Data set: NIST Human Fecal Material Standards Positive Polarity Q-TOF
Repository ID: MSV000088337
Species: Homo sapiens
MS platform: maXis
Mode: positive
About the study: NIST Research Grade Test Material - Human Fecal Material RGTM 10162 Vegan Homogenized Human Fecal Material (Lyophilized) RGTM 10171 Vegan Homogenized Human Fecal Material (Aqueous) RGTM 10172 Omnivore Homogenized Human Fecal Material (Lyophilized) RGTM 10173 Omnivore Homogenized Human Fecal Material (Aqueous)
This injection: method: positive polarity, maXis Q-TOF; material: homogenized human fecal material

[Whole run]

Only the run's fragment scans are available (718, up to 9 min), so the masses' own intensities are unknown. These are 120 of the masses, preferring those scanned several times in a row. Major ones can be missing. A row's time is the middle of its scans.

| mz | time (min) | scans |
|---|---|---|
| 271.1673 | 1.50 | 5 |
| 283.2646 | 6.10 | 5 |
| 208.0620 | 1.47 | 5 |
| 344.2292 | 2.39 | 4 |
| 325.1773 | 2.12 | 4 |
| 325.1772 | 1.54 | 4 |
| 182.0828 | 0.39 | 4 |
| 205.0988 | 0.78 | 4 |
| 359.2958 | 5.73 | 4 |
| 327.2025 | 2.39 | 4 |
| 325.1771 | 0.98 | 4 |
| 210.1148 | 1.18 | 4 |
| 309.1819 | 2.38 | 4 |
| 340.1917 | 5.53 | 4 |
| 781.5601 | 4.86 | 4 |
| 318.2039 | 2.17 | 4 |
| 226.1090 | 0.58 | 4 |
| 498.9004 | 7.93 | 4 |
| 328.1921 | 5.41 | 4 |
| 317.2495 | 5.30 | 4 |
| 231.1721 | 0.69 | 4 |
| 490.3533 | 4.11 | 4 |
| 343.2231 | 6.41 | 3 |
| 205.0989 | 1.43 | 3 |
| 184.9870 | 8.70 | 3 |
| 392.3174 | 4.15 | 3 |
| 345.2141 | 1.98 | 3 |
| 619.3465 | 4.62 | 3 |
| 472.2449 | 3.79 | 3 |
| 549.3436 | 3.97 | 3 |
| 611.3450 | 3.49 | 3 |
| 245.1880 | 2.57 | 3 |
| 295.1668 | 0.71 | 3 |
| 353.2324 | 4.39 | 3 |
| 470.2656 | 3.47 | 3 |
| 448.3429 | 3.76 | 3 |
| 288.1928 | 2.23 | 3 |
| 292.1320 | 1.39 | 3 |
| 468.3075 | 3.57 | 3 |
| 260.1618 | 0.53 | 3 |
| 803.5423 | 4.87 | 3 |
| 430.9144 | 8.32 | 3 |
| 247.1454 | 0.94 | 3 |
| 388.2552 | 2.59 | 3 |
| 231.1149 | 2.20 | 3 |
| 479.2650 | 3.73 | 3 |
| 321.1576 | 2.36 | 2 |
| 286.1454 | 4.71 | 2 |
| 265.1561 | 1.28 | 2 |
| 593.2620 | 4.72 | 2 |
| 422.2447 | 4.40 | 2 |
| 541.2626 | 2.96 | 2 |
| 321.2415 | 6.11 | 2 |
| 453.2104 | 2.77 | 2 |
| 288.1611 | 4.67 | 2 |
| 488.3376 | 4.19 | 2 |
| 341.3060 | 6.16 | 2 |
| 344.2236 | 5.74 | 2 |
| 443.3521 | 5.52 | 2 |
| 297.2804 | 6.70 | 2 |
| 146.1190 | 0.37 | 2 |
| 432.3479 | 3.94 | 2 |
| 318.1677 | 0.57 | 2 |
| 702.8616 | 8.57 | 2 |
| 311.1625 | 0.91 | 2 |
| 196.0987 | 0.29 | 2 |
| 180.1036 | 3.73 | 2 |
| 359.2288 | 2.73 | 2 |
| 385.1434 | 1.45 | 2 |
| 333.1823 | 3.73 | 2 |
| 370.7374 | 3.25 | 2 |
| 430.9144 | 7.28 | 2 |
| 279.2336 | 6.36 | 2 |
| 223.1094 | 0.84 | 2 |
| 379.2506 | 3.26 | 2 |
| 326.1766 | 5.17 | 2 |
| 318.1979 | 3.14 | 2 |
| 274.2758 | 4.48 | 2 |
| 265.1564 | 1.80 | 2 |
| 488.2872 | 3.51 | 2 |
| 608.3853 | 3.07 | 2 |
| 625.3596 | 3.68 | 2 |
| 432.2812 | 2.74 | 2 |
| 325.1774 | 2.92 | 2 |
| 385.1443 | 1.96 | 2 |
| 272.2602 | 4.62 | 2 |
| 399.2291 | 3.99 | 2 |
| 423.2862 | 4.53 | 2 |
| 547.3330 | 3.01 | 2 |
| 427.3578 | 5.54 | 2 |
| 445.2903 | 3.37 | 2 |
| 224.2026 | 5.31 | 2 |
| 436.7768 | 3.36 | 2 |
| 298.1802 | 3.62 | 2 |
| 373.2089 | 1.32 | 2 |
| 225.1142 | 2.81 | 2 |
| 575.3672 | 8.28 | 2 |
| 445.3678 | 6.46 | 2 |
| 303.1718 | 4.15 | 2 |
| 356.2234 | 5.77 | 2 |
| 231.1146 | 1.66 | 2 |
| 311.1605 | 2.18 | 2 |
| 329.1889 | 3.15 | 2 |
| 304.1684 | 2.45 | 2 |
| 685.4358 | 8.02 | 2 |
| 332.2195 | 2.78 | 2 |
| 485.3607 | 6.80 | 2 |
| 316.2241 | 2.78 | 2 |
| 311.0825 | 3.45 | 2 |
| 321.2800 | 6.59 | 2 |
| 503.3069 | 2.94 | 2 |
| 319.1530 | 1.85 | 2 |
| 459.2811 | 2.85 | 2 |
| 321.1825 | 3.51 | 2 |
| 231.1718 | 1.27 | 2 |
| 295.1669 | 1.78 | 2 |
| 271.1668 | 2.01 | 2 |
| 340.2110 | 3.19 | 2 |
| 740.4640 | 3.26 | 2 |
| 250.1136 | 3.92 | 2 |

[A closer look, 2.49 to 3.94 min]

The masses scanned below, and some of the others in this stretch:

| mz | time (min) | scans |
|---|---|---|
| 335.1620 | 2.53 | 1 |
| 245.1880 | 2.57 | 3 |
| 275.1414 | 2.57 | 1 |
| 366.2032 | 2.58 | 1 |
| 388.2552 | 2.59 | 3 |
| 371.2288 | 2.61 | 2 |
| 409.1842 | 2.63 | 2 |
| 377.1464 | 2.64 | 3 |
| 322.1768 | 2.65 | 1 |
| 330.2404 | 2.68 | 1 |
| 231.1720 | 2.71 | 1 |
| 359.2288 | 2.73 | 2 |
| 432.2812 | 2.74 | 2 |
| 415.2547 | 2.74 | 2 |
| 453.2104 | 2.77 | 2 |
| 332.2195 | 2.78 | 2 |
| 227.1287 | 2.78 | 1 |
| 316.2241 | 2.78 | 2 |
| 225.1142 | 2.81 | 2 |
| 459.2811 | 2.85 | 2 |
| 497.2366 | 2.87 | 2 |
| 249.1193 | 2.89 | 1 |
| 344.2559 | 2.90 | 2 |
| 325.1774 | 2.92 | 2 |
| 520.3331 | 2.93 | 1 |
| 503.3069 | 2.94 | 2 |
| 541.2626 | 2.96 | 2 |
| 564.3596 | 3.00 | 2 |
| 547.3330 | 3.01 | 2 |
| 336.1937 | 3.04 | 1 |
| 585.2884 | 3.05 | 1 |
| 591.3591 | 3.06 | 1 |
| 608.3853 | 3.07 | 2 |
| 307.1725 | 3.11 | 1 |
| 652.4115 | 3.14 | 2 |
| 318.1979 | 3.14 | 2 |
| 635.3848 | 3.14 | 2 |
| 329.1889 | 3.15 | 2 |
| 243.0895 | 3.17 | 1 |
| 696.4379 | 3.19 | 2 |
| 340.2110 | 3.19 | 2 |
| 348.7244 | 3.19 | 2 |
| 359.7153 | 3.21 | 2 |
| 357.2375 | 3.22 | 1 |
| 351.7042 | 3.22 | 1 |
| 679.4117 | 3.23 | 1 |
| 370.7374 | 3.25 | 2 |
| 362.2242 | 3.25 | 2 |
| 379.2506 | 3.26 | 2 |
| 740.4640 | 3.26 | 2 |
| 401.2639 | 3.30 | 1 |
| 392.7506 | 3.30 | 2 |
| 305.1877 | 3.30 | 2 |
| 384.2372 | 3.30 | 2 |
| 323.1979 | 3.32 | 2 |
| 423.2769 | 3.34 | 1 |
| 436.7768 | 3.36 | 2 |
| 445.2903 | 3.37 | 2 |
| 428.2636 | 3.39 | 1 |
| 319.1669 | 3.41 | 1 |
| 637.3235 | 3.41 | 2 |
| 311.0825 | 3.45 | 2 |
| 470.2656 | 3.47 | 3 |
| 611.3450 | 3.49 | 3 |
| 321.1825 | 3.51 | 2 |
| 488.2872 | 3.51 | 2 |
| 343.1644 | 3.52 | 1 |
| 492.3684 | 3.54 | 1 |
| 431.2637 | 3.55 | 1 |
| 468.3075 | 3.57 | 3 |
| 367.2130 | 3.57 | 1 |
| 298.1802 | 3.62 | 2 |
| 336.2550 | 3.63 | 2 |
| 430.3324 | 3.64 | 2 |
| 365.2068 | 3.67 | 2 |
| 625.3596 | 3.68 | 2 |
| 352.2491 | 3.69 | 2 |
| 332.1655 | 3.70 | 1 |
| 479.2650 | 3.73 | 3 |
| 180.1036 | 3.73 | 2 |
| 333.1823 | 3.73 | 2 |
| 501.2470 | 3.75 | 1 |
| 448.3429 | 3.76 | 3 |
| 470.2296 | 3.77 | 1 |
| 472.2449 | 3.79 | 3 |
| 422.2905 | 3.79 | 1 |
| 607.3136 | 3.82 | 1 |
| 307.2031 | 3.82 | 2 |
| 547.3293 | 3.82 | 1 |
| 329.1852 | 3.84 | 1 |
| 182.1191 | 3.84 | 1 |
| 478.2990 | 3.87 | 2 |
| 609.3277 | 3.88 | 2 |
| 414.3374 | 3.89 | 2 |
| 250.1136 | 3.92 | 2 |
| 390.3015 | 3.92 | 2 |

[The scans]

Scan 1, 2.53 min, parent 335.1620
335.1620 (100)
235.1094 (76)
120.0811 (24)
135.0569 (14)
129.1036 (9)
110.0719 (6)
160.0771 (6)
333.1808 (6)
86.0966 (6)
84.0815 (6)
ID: Best ion formula, uncertain: C17H23N2O5+. Another ion of the same compound would help confirm this.
Assigned peaks:
- m/z 335.1620 C17H23N2O5+ precursor
- m/z 235.1094 C12H15N2O3+
- m/z 160.0771 C10H10NO+
- m/z 135.0569 C7H7N2O+
- m/z 129.1036 C6H13N2O+
- m/z 120.0811 C8H10N+
- m/z 86.0966 C5H12N+
- m/z 84.0815 C5H10N+

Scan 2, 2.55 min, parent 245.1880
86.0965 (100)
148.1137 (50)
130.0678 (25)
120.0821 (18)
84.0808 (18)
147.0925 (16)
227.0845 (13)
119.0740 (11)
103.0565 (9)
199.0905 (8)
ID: Ion C12H25N2O3+, likely [M+H]+ of C12H24N2O3; structure open. Likely class: Carboxylic acids and derivatives. A better scan would help confirm this.
Assigned peaks:
- m/z 148.1137 C10H14N+
- m/z 147.0925 C9H11N2+
- m/z 130.0678 C9H8N+
- m/z 120.0821 C8H10N+
- m/z 103.0565 C8H7+
- m/z 86.0965 C5H12N+
- m/z 84.0808 C5H10N+

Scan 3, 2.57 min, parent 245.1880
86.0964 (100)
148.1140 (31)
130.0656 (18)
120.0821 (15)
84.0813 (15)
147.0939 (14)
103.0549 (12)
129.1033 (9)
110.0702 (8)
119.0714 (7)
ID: Best ion formula, uncertain: C12H25N2O3+. Likely class: Carboxylic acids and derivatives.
Assigned peaks:
- m/z 148.1140 C10H14N+
- m/z 147.0939 C9H11N2+
- m/z 130.0656 C9H8N+
- m/z 129.1033 C6H13N2O+
- m/z 120.0821 C8H10N+
- m/z 119.0714 C5H11O3+
- m/z 103.0549 C8H7+
- m/z 86.0964 C5H12N+
- m/z 84.0813 C5H10N+

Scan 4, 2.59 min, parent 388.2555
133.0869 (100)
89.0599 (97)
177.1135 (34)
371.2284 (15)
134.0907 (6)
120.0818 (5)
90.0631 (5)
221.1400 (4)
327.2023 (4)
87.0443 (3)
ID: [M+NH4]+ of C16H34O9, probably Octaethylene glycol, OCCOCCOCCOCCOCCOCCOCCOCCO. Likely class: Organooxygen compounds.
Assigned peaks:
- m/z 371.2284 C16H35O9+ (loss of NH3)
- m/z 177.1135 C8H17O4+ (piece *CCOCCOCCOCCO)
- m/z 133.0869 C6H13O3+ (piece *CCOCCOCCO)
- m/z 89.0599 C4H9O2+ (piece *CCOCCO)
Chance of each structure for C16H34O9 [M+NH4]+:
- Octaethylene glycol, OCCOCCOCCOCCOCCOCCOCCOCCO, p=88%
- none of these, p=12%

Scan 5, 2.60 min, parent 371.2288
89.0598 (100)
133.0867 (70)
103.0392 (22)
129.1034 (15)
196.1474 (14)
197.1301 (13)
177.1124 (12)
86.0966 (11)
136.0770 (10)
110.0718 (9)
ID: Elutes with scan 4, and together they fit one molecule, C16H34O9, as [M+NH4]+ there and [M+H]+ here. Going by this scan only: Small ions: 103.0392 C4H7O3+, 89.0598 C4H9O2+, 86.0966 C5H12N+.

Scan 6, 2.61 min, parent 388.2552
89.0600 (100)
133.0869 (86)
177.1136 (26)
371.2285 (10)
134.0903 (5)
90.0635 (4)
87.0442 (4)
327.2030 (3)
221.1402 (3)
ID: [M+NH4]+ of C16H34O9, probably Octaethylene glycol, OCCOCCOCCOCCOCCOCCOCCOCCO. Likely class: Organooxygen compounds.
Assigned peaks:
- m/z 371.2285 C16H35O9+ (loss of NH3)
- m/z 177.1136 C8H17O4+ (piece *CCOCCOCCOCCO)
- m/z 133.0869 C6H13O3+ (piece *CCOCCOCCO)
- m/z 89.0600 C4H9O2+ (piece *CCOCCO)
Chance of each structure for C16H34O9 [M+NH4]+:
- Octaethylene glycol, OCCOCCOCCOCCOCCOCCOCCOCCO, p=89%
- none of these, p=11%

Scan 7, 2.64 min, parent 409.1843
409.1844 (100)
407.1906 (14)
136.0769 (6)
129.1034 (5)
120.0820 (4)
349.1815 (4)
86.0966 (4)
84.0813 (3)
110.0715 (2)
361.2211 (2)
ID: Appears at about the same time as scan 4, and together they fit one molecule, C16H34O9, as [M+NH4]+ there and [M+K]+ here. Without that clue: Small ions: 86.0966 C5H12N+, 84.0813 C5H10N+.

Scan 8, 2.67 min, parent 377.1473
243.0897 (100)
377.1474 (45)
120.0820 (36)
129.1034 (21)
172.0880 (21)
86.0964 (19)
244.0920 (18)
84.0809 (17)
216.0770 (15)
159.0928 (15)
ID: [M+H]+ of C17H20N4O6; best candidate, uncertain: Riboflavin, Cc1cc2nc3c(=O)[nH]c(=O)nc-3n(CC(O)C(O)C(O)CO)c2cc1C. Likely class: Pteridines and derivatives.
Assigned peaks:
- m/z 377.1474 C17H21N4O6+ precursor
- m/z 216.0770 C11H10N3O2+
- m/z 172.0880 C10H10N3+
- m/z 159.0928 C10H11N2+
- m/z 129.1034 C6H13N2O+
- m/z 120.0820 C8H10N+
- m/z 86.0964 C5H12N+
- m/z 84.0809 C5H10N+
Chance of each structure for C17H20N4O6 [M+H]+:
- Riboflavin, Cc1cc2nc3c(=O)[nH]c(=O)nc-3n(CC(O)C(O)C(O)CO)c2cc1C, p=60%
- Cc1cc2nc3[nH]c(=O)n(CC(O)C(O)C(O)CO)c(=O)c3nc2cc1C, p=9%
- Cc1cc2nc(-c3nnco3)c(=O)n(CC(O)C(O)C(O)CO)c2cc1C, p=8%
- Cc1cccc2c1nc1c(=O)n(C)c(=O)nc-1n2CC(O)C(O)C(O)CO, p=6%
- none of these, p=17%

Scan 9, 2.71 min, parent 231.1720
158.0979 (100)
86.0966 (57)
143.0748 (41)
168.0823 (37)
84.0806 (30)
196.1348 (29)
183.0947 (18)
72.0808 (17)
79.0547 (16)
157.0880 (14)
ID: Ion C11H23N2O3+, likely [M+H]+ of C11H22N2O3; structure open. Likely class: Carboxylic acids and derivatives. A better scan would help confirm this.
Assigned peaks:
- m/z 196.1348 C11H18NO2+ (loss of H2O + NH3)
- m/z 157.0880 C8H13O3+ (loss of C3H10N2)
- m/z 86.0966 C5H12N+
- m/z 84.0806 C5H10N+
- m/z 79.0547 C6H7+
- m/z 72.0808 C4H10N+
Chance of each structure for C11H22N2O3 [M+H]+:
- Valylleucine, CC(C)CC(NC(=O)C(N)C(C)C)C(=O)O, p=7%
- Leucylvaline, CC(C)CC(N)C(=O)NC(C(=O)O)C(C)C, p=3%
- none of these, p=90%

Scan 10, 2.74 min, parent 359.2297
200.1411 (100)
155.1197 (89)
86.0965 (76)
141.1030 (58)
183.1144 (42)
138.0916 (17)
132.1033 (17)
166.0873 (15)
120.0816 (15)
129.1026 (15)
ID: Ion C16H31N4O5+, likely [M+H]+ of C16H30N4O5; structure open. Likely class: Polypeptides.
Assigned peaks:
- m/z 200.1411 C9H18N3O2+
- m/z 183.1144 C9H15N2O2+
- m/z 166.0873 C9H12NO2+
- m/z 155.1197 C8H15N2O+
- m/z 141.1030 C7H13N2O+
- m/z 138.0916 C8H12NO+
- m/z 132.1033 C6H14NO2+
- m/z 129.1026 C6H13N2O+
- m/z 120.0816 C8H10N+
- m/z 86.0965 C5H12N+

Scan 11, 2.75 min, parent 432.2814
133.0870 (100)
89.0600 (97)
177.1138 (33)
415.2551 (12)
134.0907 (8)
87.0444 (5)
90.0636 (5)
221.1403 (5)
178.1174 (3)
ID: [M+NH4]+ of C18H38O10, probably Nonaethylene glycol, OCCOCCOCCOCCOCCOCCOCCOCCOCCO. Likely class: Organooxygen compounds.
Assigned peaks:
- m/z 415.2551 C18H39O10+ (loss of NH3)
- m/z 221.1403 C10H21O5+ (piece *CCOCCOCCOCCOCCO)
- m/z 177.1138 C8H17O4+ (piece *CCOCCOCCOCCO)
- m/z 133.0870 C6H13O3+ (piece *CCOCCOCCO)
- m/z 89.0600 C4H9O2+ (piece *CCOCCO)
- m/z 87.0444 C4H7O2+
Chance of each structure for C18H38O10 [M+NH4]+:
- Nonaethylene glycol, OCCOCCOCCOCCOCCOCCOCCOCCOCCO, p=88%
- none of these, p=12%

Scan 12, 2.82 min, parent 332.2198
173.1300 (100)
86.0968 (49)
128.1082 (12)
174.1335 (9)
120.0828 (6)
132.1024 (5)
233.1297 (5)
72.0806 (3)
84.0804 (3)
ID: Ion C15H30N3O5+, likely [M+H]+ of C15H29N3O5; structure open. Likely class: Carboxylic acids and derivatives.
Assigned peaks:
- m/z 233.1297 C13H17N2O2+
- m/z 173.1300 C8H17N2O2+
- m/z 132.1024 C6H14NO2+
- m/z 128.1082 C7H14NO+
- m/z 120.0828 C8H10N+
- m/z 86.0968 C5H12N+
Chance of each structure for C15H29N3O5 [M+H]+:
- Ser-Ile-Ile, CCC(C)C(NC(=O)C(NC(=O)C(N)CO)C(C)CC)C(=O)O, p=16%
- Ser-Ile-Leu, CCC(C)C(NC(=O)C(N)CO)C(=O)NC(CC(C)C)C(=O)O, p=10%
- Ser-Leu-Leu, CC(C)CC(NC(=O)C(CC(C)C)NC(=O)C(N)CO)C(=O)O, p=4%
- Ser-Leu-Ile, CCC(C)C(NC(=O)C(CC(C)C)NC(=O)C(N)CO)C(=O)O, p=4%
- none of these, p=66%

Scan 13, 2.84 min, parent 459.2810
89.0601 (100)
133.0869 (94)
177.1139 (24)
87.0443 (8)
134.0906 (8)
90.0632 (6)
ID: [M+H]+ of C20H42O11. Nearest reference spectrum decaethylene glycol, OCCOCCOCCOCCOCCOCCOCCOCCOCCOCCO; the fit is partial, so an isomer is as likely. Compound class: Organic oxygen compounds / Organooxygen compounds.
Assigned peaks:
- m/z 177.1139 C8H17O4+
- m/z 133.0869 C6H13O3+
- m/z 89.0601 C4H9O2+
- m/z 87.0443 C4H7O2+

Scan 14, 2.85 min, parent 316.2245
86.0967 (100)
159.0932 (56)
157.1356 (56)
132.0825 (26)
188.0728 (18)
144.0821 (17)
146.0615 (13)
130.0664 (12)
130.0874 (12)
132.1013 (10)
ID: Best ion formula, uncertain: C15H30N3O4+.
Assigned peaks:
- m/z 159.0932 C10H11N2+
- m/z 157.1356 C8H17N2O+
- m/z 146.0615 C9H8NO+
- m/z 144.0821 C10H10N+
- m/z 132.1013 C6H14NO2+
- m/z 132.0825 C9H10N+
- m/z 130.0874 C6H12NO2+
- m/z 130.0664 C9H8N+
- m/z 86.0967 C5H12N+

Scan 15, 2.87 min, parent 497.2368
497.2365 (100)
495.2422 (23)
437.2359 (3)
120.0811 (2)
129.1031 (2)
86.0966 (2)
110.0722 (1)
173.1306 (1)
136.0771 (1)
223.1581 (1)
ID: Comes out with scan 13, and together they fit one molecule, C20H42O11, as [M+H]+ there and [M+K]+ here. The ion is then C20H42KO11+.

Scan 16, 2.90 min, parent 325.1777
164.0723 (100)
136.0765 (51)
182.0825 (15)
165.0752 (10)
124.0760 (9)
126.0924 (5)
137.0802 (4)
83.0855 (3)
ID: Best ion formula, uncertain: C16H25N2O5+. The call may need more than this one scan.
Assigned peaks:
- m/z 182.0825 C9H12NO3+
- m/z 164.0723 C9H10NO2+
- m/z 136.0765 C8H10NO+
- m/z 126.0924 C7H12NO+
- m/z 124.0760 C7H10NO+

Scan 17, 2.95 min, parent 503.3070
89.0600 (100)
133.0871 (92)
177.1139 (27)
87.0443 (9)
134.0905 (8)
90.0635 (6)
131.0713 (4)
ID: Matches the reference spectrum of undecaethylene glycol. Formula C22H46O12, ion [M+H]+, structure OCCOCCOCCOCCOCCOCCOCCOCCOCCOCCOCCO. Class: Organic oxygen compounds / Organooxygen compounds.
Assigned peaks:
- m/z 177.1139 C8H17O4+ (piece *CCOCCOCCOCCO)
- m/z 133.0871 C6H13O3+ (piece *CCOCCOCCO)
- m/z 131.0713 C6H11O3+
- m/z 89.0600 C4H9O2+ (piece *CCOCCO)
- m/z 87.0443 C4H7O2+

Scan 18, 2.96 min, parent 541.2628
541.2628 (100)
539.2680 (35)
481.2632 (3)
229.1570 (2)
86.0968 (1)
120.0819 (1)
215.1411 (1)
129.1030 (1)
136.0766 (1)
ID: Elutes with scan 17, and together they fit one molecule, C22H46O12, as [M+H]+ there and [M+K]+ here. The ion is then C22H46KO12+.

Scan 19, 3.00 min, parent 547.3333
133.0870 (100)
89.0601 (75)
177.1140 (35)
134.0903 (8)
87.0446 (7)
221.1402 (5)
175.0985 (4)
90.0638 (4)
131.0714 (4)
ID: [M+H]+ of C24H50O13, probably dodecaethylene glycol, OCCOCCOCCOCCOCCOCCOCCOCCOCCOCCOCCOCCO. Likely class: Organooxygen compounds.
Assigned peaks:
- m/z 221.1402 C10H21O5+ (piece *CCOCCOCCOCCOCCO)
- m/z 177.1140 C8H17O4+ (piece *CCOCCOCCOCCO)
- m/z 175.0985 C8H15O4+
- m/z 133.0870 C6H13O3+ (piece *CCOCCOCCO)
- m/z 131.0714 C6H11O3+
- m/z 89.0601 C4H9O2+ (piece *CCOCCO)
- m/z 87.0446 C4H7O2+
Chance of each structure for C24H50O13 [M+H]+:
- dodecaethylene glycol, OCCOCCOCCOCCOCCOCCOCCOCCOCCOCCOCCOCCO, p=83%
- none of these, p=17%

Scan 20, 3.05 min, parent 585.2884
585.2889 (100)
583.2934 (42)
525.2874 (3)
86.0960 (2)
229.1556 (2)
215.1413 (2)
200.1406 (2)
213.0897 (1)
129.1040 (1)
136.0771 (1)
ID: Appears at about the same time as scan 19, and the two masses fit one molecule, C24H50O13, as [M+H]+ there and [M+K]+ here. That would make the ion C24H50KO13+.

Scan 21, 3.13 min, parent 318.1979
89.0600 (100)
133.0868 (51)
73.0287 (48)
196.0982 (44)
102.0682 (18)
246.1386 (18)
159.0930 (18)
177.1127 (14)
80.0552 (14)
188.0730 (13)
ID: Small ions: 89.0600 C4H9O2+, 73.0287 C3H5O2+.

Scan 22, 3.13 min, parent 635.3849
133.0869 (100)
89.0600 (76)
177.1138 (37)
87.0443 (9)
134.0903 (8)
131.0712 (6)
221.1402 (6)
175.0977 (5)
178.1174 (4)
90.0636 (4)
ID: [M+H]+ of C28H58O15, probably HO-PEG14-OH, OCCOCCOCCOCCOCCOCCOCCOCCOCCOCCOCCOCCOCCOCCO. Likely class: Organooxygen compounds.
Assigned peaks:
- m/z 221.1402 C10H21O5+ (piece *CCOCCOCCOCCOCCO)
- m/z 177.1138 C8H17O4+ (piece *CCOCCOCCOCCO)
- m/z 175.0977 C8H15O4+
- m/z 133.0869 C6H13O3+ (piece *CCOCCOCCO)
- m/z 131.0712 C6H11O3+
- m/z 89.0600 C4H9O2+ (piece *CCOCCO)
- m/z 87.0443 C4H7O2+
Chance of each structure for C28H58O15 [M+H]+:
- HO-PEG14-OH, OCCOCCOCCOCCOCCOCCOCCOCCOCCOCCOCCOCCOCCOCCO, p=82%
- none of these, p=18%

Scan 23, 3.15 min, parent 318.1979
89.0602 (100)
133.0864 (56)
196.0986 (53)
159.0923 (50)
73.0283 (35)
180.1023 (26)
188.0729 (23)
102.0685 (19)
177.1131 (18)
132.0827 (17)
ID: Small ions: 89.0602 C4H9O2+, 73.0283 C3H5O2+.

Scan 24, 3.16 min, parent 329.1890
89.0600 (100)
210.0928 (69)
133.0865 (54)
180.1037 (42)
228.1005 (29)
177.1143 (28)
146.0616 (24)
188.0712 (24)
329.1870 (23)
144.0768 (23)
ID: Small ions: 89.0600 C4H9O2+.

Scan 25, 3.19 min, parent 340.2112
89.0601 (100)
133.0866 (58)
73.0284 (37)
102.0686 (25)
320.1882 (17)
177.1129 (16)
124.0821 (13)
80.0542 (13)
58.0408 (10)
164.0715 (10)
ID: Small ions: 89.0601 C4H9O2+, 73.0284 C3H5O2+. Candidate ion formulas, none certain: C18H30NO5+ 0.17.

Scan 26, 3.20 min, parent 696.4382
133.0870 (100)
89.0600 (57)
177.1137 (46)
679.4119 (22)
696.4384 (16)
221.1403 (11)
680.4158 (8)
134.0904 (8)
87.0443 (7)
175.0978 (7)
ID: [M+NH4]+ of C30H62O16, probably HO-PEG15-OH, OCCOCCOCCOCCOCCOCCOCCOCCOCCOCCOCCOCCOCCOCCOCCO. Likely class: Organooxygen compounds.
Assigned peaks:
- m/z 696.4384 C30H66NO16+ precursor
- m/z 679.4119 C30H63O16+ (loss of NH3)
- m/z 221.1403 C10H21O5+ (piece *CCOCCOCCOCCOCCO)
- m/z 177.1137 C8H17O4+ (piece *CCOCCOCCOCCO)
- m/z 175.0978 C8H15O4+
- m/z 133.0870 C6H13O3+ (piece *CCOCCOCCO)
- m/z 89.0600 C4H9O2+ (piece *CCOCCO)
- m/z 87.0443 C4H7O2+
Chance of each structure for C30H62O16 [M+NH4]+:
- HO-PEG15-OH, OCCOCCOCCOCCOCCOCCOCCOCCOCCOCCOCCOCCOCCOCCOCCO, p=76%
- none of these, p=24%

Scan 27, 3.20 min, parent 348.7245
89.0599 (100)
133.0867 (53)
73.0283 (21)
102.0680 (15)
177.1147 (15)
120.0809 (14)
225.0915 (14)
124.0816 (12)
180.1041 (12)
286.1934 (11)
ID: Small ions: 89.0599 C4H9O2+, 73.0283 C3H5O2+.

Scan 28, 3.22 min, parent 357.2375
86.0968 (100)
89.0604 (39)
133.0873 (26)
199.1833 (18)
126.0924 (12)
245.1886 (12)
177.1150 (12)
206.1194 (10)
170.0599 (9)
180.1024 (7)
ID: Small ions: 89.0604 C4H9O2+, 86.0968 C5H12N+. Candidate ion formulas, none certain: C18H33N2O5+ 0.11.

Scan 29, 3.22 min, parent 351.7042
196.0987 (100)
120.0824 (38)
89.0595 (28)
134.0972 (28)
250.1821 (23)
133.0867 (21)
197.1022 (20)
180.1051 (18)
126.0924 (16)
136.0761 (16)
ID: Small ions: 89.0595 C4H9O2+.

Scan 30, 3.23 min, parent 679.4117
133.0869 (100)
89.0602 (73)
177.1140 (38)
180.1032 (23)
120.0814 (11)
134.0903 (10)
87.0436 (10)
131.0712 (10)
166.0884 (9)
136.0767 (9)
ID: Comes out with scan 26, and the two masses fit one molecule, C30H62O16, as [M+NH4]+ there and [M+H]+ here. Going by this scan only: Small ions: 89.0602 C4H9O2+, 87.0436 C4H7O2+.

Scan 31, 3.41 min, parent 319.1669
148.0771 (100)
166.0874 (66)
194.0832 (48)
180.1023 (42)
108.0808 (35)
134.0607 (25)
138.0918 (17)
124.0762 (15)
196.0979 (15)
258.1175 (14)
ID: Best ion formula, uncertain: C17H23N2O4+.
Assigned peaks:
- m/z 196.0979 C10H14NO3+
- m/z 194.0832 C10H12NO3+
- m/z 180.1023 C10H14NO2+
- m/z 166.0874 C9H12NO2+
- m/z 148.0771 C9H10NO+
- m/z 138.0918 C8H12NO+
- m/z 134.0607 C8H8NO+
- m/z 124.0762 C7H10NO+
- m/z 108.0808 C7H10N+

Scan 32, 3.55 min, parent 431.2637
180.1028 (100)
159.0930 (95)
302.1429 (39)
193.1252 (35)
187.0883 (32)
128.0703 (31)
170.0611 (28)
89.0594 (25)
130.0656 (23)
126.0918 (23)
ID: Small ions: 89.0594 C4H9O2+.

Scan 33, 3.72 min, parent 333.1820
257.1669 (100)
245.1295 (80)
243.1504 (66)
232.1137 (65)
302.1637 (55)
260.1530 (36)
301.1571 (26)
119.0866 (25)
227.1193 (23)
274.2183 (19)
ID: Probably not a sample metabolite as such: calcium adduct ion, CaC17H29N2O2+.

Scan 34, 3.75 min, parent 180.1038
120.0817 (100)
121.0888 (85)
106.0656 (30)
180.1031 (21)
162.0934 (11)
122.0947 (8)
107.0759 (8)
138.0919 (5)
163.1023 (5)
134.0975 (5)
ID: Ion C10H14NO2+, likely [M+H]+ of C10H13NO2; structure open. Likely class: Pyridines and derivatives.
Assigned peaks:
- m/z 180.1031 C10H14NO2+ precursor
- m/z 162.0934 C10H12NO+ (loss of H2O)
- m/z 138.0919 C8H12NO+ (loss of C2H2O)
- m/z 134.0975 C9H12N+ (loss of CH2O2)
- m/z 120.0817 C8H10N+ (loss of C2H4O2)
- m/z 106.0656 C7H8N+ (loss of C3H6O2)

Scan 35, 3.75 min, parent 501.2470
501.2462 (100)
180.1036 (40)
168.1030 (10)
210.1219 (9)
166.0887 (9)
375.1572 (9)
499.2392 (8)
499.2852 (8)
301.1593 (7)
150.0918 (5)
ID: No annotation.

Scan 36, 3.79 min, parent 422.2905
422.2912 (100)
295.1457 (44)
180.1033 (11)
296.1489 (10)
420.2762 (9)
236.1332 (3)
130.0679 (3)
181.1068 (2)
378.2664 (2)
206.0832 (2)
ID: Candidate ion formulas, none certain: C24H40NO5+ 0.54. If C24H40NO5+: fragments: 378.2664 C22H36NO4+, 206.0832 C11H12NO3+, 180.1033 C10H14NO2+.

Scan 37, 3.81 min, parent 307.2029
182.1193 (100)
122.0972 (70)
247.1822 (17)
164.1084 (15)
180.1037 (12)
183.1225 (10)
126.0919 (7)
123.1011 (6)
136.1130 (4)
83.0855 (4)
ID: Best ion formula, uncertain: C17H27N2O3+.
Assigned peaks:
- m/z 247.1822 C15H23N2O+ (loss of C2H4O2)
- m/z 182.1193 C10H16NO2+
- m/z 180.1037 C10H14NO2+
- m/z 164.1084 C10H14NO+
- m/z 136.1130 C9H14N+
- m/z 126.0919 C7H12NO+
- m/z 122.0972 C8H12N+

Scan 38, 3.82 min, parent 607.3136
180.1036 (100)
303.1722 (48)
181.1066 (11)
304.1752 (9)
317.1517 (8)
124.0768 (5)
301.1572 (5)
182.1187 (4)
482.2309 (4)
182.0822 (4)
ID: Ion C33H43N4O7+, likely [M+H]+ of C33H42N4O7; structure open. Likely class: Tetrapyrroles and derivatives.
Assigned peaks:
- m/z 317.1517 C17H21N2O4+
- m/z 303.1722 C17H23N2O3+
- m/z 180.1036 C10H14NO2+
- m/z 124.0768 C7H10NO+

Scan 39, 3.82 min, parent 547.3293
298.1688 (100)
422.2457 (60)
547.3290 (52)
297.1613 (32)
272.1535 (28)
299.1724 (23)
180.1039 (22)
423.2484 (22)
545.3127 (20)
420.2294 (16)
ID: Best ion formula, uncertain: C32H43N4O4+. A better scan would help confirm this.
Assigned peaks:
- m/z 547.3290 C32H43N4O4+ precursor
- m/z 420.2294 C25H30N3O3+
- m/z 297.1613 C18H21N2O2+
- m/z 180.1039 C10H14NO2+

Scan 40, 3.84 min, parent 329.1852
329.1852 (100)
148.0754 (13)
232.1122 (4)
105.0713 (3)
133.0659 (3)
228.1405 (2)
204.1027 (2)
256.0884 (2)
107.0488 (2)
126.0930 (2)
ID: Best ion formula, uncertain: C17H26N2NaO3+. A better scan would help confirm this.
Assigned peaks:
- m/z 329.1852 C17H26N2NaO3+ precursor
- m/z 228.1405 C15H18NO+
- m/z 133.0659 C9H9O+
- m/z 126.0930 C7H12NO+
- m/z 105.0713 C8H9+

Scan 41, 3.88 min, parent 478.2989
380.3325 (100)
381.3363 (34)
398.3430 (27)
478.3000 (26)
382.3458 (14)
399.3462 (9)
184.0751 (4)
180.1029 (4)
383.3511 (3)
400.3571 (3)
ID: Best ion formula, uncertain: C27H44NO4S+. Likely class: Steroids and steroid derivatives.
Assigned peaks:
- m/z 478.3000 C27H44NO4S+ precursor
- m/z 398.3430 C27H44NO+ (loss of SO3)
- m/z 382.3458 C27H44N+ (loss of O4S)
- m/z 380.3325 C27H42N+ (loss of H2O4S)
- m/z 184.0751 C12H10NO+

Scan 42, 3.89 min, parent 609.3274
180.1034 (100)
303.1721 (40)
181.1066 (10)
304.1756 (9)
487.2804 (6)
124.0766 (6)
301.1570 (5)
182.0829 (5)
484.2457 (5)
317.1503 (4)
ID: Ion C33H45N4O7+, likely [M+H]+ of C33H44N4O7; structure open. Likely class: Tetrapyrroles and derivatives.
Assigned peaks:
- m/z 487.2804 C27H39N2O6+
- m/z 303.1721 C17H23N2O3+
- m/z 301.1570 C17H21N2O3+
- m/z 182.0829 C9H12NO3+
- m/z 180.1034 C10H14NO2+
- m/z 124.0766 C7H10NO+

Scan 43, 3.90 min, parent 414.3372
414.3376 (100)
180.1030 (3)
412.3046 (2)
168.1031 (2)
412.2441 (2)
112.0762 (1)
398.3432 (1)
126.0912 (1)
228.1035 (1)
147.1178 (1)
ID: Best ion formula, uncertain: C27H44NO2+. A better scan would help confirm this.
Assigned peaks:
- m/z 414.3376 C27H44NO2+ precursor
- m/z 180.1030 C10H14NO2+
- m/z 168.1031 C9H14NO2+
- m/z 147.1178 C11H15+
- m/z 126.0912 C7H12NO+
- m/z 112.0762 C6H10NO+
Chance of each structure for C27H43NO2 [M+H]+:
- Rubijervine, CC1CCC2C(C)C3C(CC4C5CC=C6CC(O)CCC6(C)C5CC(O)C43C)N2C1, p=22%
- CC(CN1CCCC(=O)C1)C1CCC2C3CC=C4CC(O)CCC4(C)C3CCC12C, p=4%
- Leptinidine, CC1CC(O)C2C(C)C3C(CC4C5CC=C6CC(O)CCC6(C)C5CCC43C)N2C1, p=3%
- CC(CN1CCC(=O)CC1)C1CCC2C3CC=C4CC(O)CCC4(C)C3CCC12C, p=3%
- none of these, p=68%

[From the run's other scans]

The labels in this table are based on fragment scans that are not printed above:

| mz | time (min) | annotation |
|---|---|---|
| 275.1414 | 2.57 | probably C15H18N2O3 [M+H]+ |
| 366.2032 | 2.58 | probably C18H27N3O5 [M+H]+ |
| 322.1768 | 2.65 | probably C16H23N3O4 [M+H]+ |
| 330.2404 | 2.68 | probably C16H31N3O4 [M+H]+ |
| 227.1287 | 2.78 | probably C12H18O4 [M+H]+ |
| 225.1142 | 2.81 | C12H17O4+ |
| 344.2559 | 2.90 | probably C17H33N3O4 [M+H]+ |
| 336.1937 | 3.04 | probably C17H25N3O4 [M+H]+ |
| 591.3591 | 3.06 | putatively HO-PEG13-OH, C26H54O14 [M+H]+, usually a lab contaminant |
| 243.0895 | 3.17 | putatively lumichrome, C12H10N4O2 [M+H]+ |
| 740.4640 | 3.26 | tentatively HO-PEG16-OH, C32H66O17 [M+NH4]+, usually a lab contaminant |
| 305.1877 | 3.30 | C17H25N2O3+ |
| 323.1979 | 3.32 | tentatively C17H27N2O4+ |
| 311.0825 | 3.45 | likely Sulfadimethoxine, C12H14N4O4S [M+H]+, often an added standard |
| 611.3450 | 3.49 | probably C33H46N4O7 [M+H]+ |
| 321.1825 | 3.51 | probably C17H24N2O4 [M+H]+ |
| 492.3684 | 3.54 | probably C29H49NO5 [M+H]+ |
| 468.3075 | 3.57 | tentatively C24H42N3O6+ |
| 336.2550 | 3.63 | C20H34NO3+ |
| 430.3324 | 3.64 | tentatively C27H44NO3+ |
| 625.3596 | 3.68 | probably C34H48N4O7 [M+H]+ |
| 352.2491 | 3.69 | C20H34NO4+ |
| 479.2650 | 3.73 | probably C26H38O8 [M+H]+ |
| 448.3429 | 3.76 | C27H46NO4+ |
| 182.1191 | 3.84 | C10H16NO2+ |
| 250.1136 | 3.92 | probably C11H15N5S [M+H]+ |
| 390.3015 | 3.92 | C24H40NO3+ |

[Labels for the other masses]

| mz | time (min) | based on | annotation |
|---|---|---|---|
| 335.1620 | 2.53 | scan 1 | tentatively C17H23N2O5+ |
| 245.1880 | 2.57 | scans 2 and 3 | probably C12H24N2O3 [M+H]+ |
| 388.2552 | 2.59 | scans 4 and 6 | likely Octaethylene glycol, C16H34O9 [M+NH4]+, usually a lab contaminant |
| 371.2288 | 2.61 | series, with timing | probably [M+H]+ of the molecule that gives 388.2552 (likely Octaethylene glycol), usually a lab contaminant |
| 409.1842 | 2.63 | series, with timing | probably [M+K]+ of the molecule that gives 388.2552 (likely Octaethylene glycol), usually a lab contaminant |
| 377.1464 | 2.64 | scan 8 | tentatively Riboflavin, C17H20N4O6 [M+H]+ |
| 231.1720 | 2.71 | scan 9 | probably C11H22N2O3 [M+H]+ |
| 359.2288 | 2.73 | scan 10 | probably C16H30N4O5 [M+H]+ |
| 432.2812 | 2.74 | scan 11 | likely Nonaethylene glycol, C18H38O10 [M+NH4]+, usually a lab contaminant |
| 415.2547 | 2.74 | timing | probably [M+H]+ of the molecule that gives 432.2812 (likely Nonaethylene glycol), usually a lab contaminant |
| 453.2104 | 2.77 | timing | probably [M+K]+ of the molecule that gives 432.2812 (likely Nonaethylene glycol), usually a lab contaminant |
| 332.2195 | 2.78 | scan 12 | probably C15H29N3O5 [M+H]+ |
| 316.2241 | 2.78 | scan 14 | tentatively C15H30N3O4+ |
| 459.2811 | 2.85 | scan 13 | tentatively decaethylene glycol or an isomer, C20H42O11 [M+H]+, usually a lab contaminant |
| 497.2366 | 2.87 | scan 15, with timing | probably [M+K]+ of the molecule that gives 459.2811 (tentatively decaethylene glycol or an isomer), usually a lab contaminant |
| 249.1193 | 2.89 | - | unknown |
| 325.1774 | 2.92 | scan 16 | tentatively C16H25N2O5+ |
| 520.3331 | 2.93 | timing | probably [M+NH4]+ of the molecule that gives 503.3069 (putatively undecaethylene glycol), usually a lab contaminant |
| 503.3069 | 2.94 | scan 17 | putatively undecaethylene glycol, C22H46O12 [M+H]+, usually a lab contaminant |
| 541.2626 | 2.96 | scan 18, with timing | probably [M+K]+ of the molecule that gives 503.3069 (putatively undecaethylene glycol), usually a lab contaminant |
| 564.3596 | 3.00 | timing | probably [M+NH4]+ of the molecule that gives 547.3330 (likely dodecaethylene glycol), usually a lab contaminant |
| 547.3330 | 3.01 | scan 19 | likely dodecaethylene glycol, C24H50O13 [M+H]+, usually a lab contaminant |
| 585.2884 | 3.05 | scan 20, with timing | probably [M+K]+ of the molecule that gives 547.3330 (likely dodecaethylene glycol), usually a lab contaminant |
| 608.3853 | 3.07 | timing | probably [M+NH4]+ of the molecule that gives 591.3591 (putatively HO-PEG13-OH), usually a lab contaminant |
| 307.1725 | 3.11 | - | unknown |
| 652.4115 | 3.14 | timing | probably [M+NH4]+ of the molecule that gives 635.3848 (likely HO-PEG14-OH), usually a lab contaminant |
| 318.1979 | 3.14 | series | likely an ethoxylated polymer, in a series 44.026 Da apart in neutral mass |
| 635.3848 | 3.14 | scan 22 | likely HO-PEG14-OH, C28H58O15 [M+H]+, usually a lab contaminant |
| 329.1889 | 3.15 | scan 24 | unknown |
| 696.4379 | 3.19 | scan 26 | likely HO-PEG15-OH, C30H62O16 [M+NH4]+, usually a lab contaminant |
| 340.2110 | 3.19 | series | likely an ethoxylated polymer, in a series 44.026 Da apart in neutral mass |
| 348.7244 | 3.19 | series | likely an ethoxylated polymer, in a series 44.026 Da apart in neutral mass |
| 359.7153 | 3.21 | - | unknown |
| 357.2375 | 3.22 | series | likely an ethoxylated polymer, in a series 44.026 Da apart in neutral mass |
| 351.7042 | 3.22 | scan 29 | unknown |
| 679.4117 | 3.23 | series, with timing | probably [M+H]+ of the molecule that gives 696.4379 (likely HO-PEG15-OH), usually a lab contaminant |
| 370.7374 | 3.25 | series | likely an ethoxylated polymer, in a series 44.026 Da apart in neutral mass |
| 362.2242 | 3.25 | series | likely an ethoxylated polymer, in a series 44.026 Da apart in neutral mass |
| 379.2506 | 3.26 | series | likely an ethoxylated polymer, in a series 44.026 Da apart in neutral mass |
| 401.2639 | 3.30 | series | likely an ethoxylated polymer, in a series 44.026 Da apart in neutral mass |
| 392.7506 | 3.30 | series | likely an ethoxylated polymer, in a series 44.026 Da apart in neutral mass |
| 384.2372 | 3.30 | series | likely an ethoxylated polymer, in a series 44.026 Da apart in neutral mass |
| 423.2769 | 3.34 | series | likely an ethoxylated polymer, in a series 44.026 Da apart in neutral mass |
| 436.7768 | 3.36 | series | likely an ethoxylated polymer, in a series 44.026 Da apart in neutral mass |
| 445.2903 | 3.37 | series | likely an ethoxylated polymer, in a series 44.026 Da apart in neutral mass |
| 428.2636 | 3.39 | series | likely an ethoxylated polymer, in a series 44.026 Da apart in neutral mass |
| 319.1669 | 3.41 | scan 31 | tentatively C17H23N2O4+ |
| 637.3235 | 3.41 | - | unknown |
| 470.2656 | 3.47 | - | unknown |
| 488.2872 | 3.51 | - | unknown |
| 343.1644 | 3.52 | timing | probably [M+Na]+ of the molecule that gives 321.1825 (C17H24N2O4) |
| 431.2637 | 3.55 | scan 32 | unknown |
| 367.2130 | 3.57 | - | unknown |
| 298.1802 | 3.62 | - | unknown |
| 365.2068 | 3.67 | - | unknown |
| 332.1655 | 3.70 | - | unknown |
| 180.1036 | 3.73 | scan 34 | probably C10H13NO2 [M+H]+ |
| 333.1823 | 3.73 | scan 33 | probably a calcium adduct ion |
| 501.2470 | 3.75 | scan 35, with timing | probably [M+Na]+ of the molecule that gives 479.2650 (C26H38O8) |
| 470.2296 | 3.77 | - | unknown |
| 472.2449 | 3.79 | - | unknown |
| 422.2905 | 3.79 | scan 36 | unknown |
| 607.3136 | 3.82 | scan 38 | probably C33H42N4O7 [M+H]+ |
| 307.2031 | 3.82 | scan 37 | tentatively C17H27N2O3+ |
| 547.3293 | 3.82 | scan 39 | tentatively C32H43N4O4+ |
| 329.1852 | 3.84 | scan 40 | tentatively C17H26N2NaO3+ |
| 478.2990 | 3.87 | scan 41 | tentatively C27H44NO4S+ |
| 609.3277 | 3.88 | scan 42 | probably C33H44N4O7 [M+H]+ |
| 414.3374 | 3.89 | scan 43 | tentatively C27H44NO2+ |

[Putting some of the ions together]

- At 2.59 min, 3 masses probably come from one molecule, likely Octaethylene glycol (C16H34O9), usually a lab contaminant: 388.2552 [M+NH4]+, 371.2288 [M+H]+ and 409.1842 [M+K]+.
- At 2.74 min, 3 masses probably come from one molecule, likely Nonaethylene glycol (C18H38O10), usually a lab contaminant: 432.2812 [M+NH4]+, 415.2547 [M+H]+ and 453.2104 [M+K]+.
- At 2.85 min, 2 masses probably come from one molecule, tentatively decaethylene glycol or an isomer (C20H42O11), usually a lab contaminant: 459.2811 [M+H]+ and 497.2366 [M+K]+.
- At 2.94 min, 3 masses probably come from one molecule, putatively undecaethylene glycol (C22H46O12), usually a lab contaminant: 503.3069 [M+H]+, 520.3331 [M+NH4]+ and 541.2626 [M+K]+.
- At 3.01 min, 3 masses probably come from one molecule, likely dodecaethylene glycol (C24H50O13), usually a lab contaminant: 547.3330 [M+H]+, 564.3596 [M+NH4]+ and 585.2884 [M+K]+.
- At 3.06 min, 2 masses probably come from one molecule, putatively HO-PEG13-OH (C26H54O14), usually a lab contaminant: 591.3591 [M+H]+ and 608.3853 [M+NH4]+.
- At 3.14 min, 2 masses probably come from one molecule, likely HO-PEG14-OH (C28H58O15), usually a lab contaminant: 635.3848 [M+H]+ and 652.4115 [M+NH4]+.
- At 3.19 min, 2 masses probably come from one molecule, likely HO-PEG15-OH (C30H62O16), usually a lab contaminant: 696.4379 [M+NH4]+ and 679.4117 [M+H]+.
- At 3.51 min, 2 masses probably come from one molecule, C17H24N2O4: 321.1825 [M+H]+ and 343.1644 [M+Na]+.
- At 3.73 min, 2 masses probably come from one molecule, C26H38O8: 479.2650 [M+H]+ and 501.2470 [M+Na]+.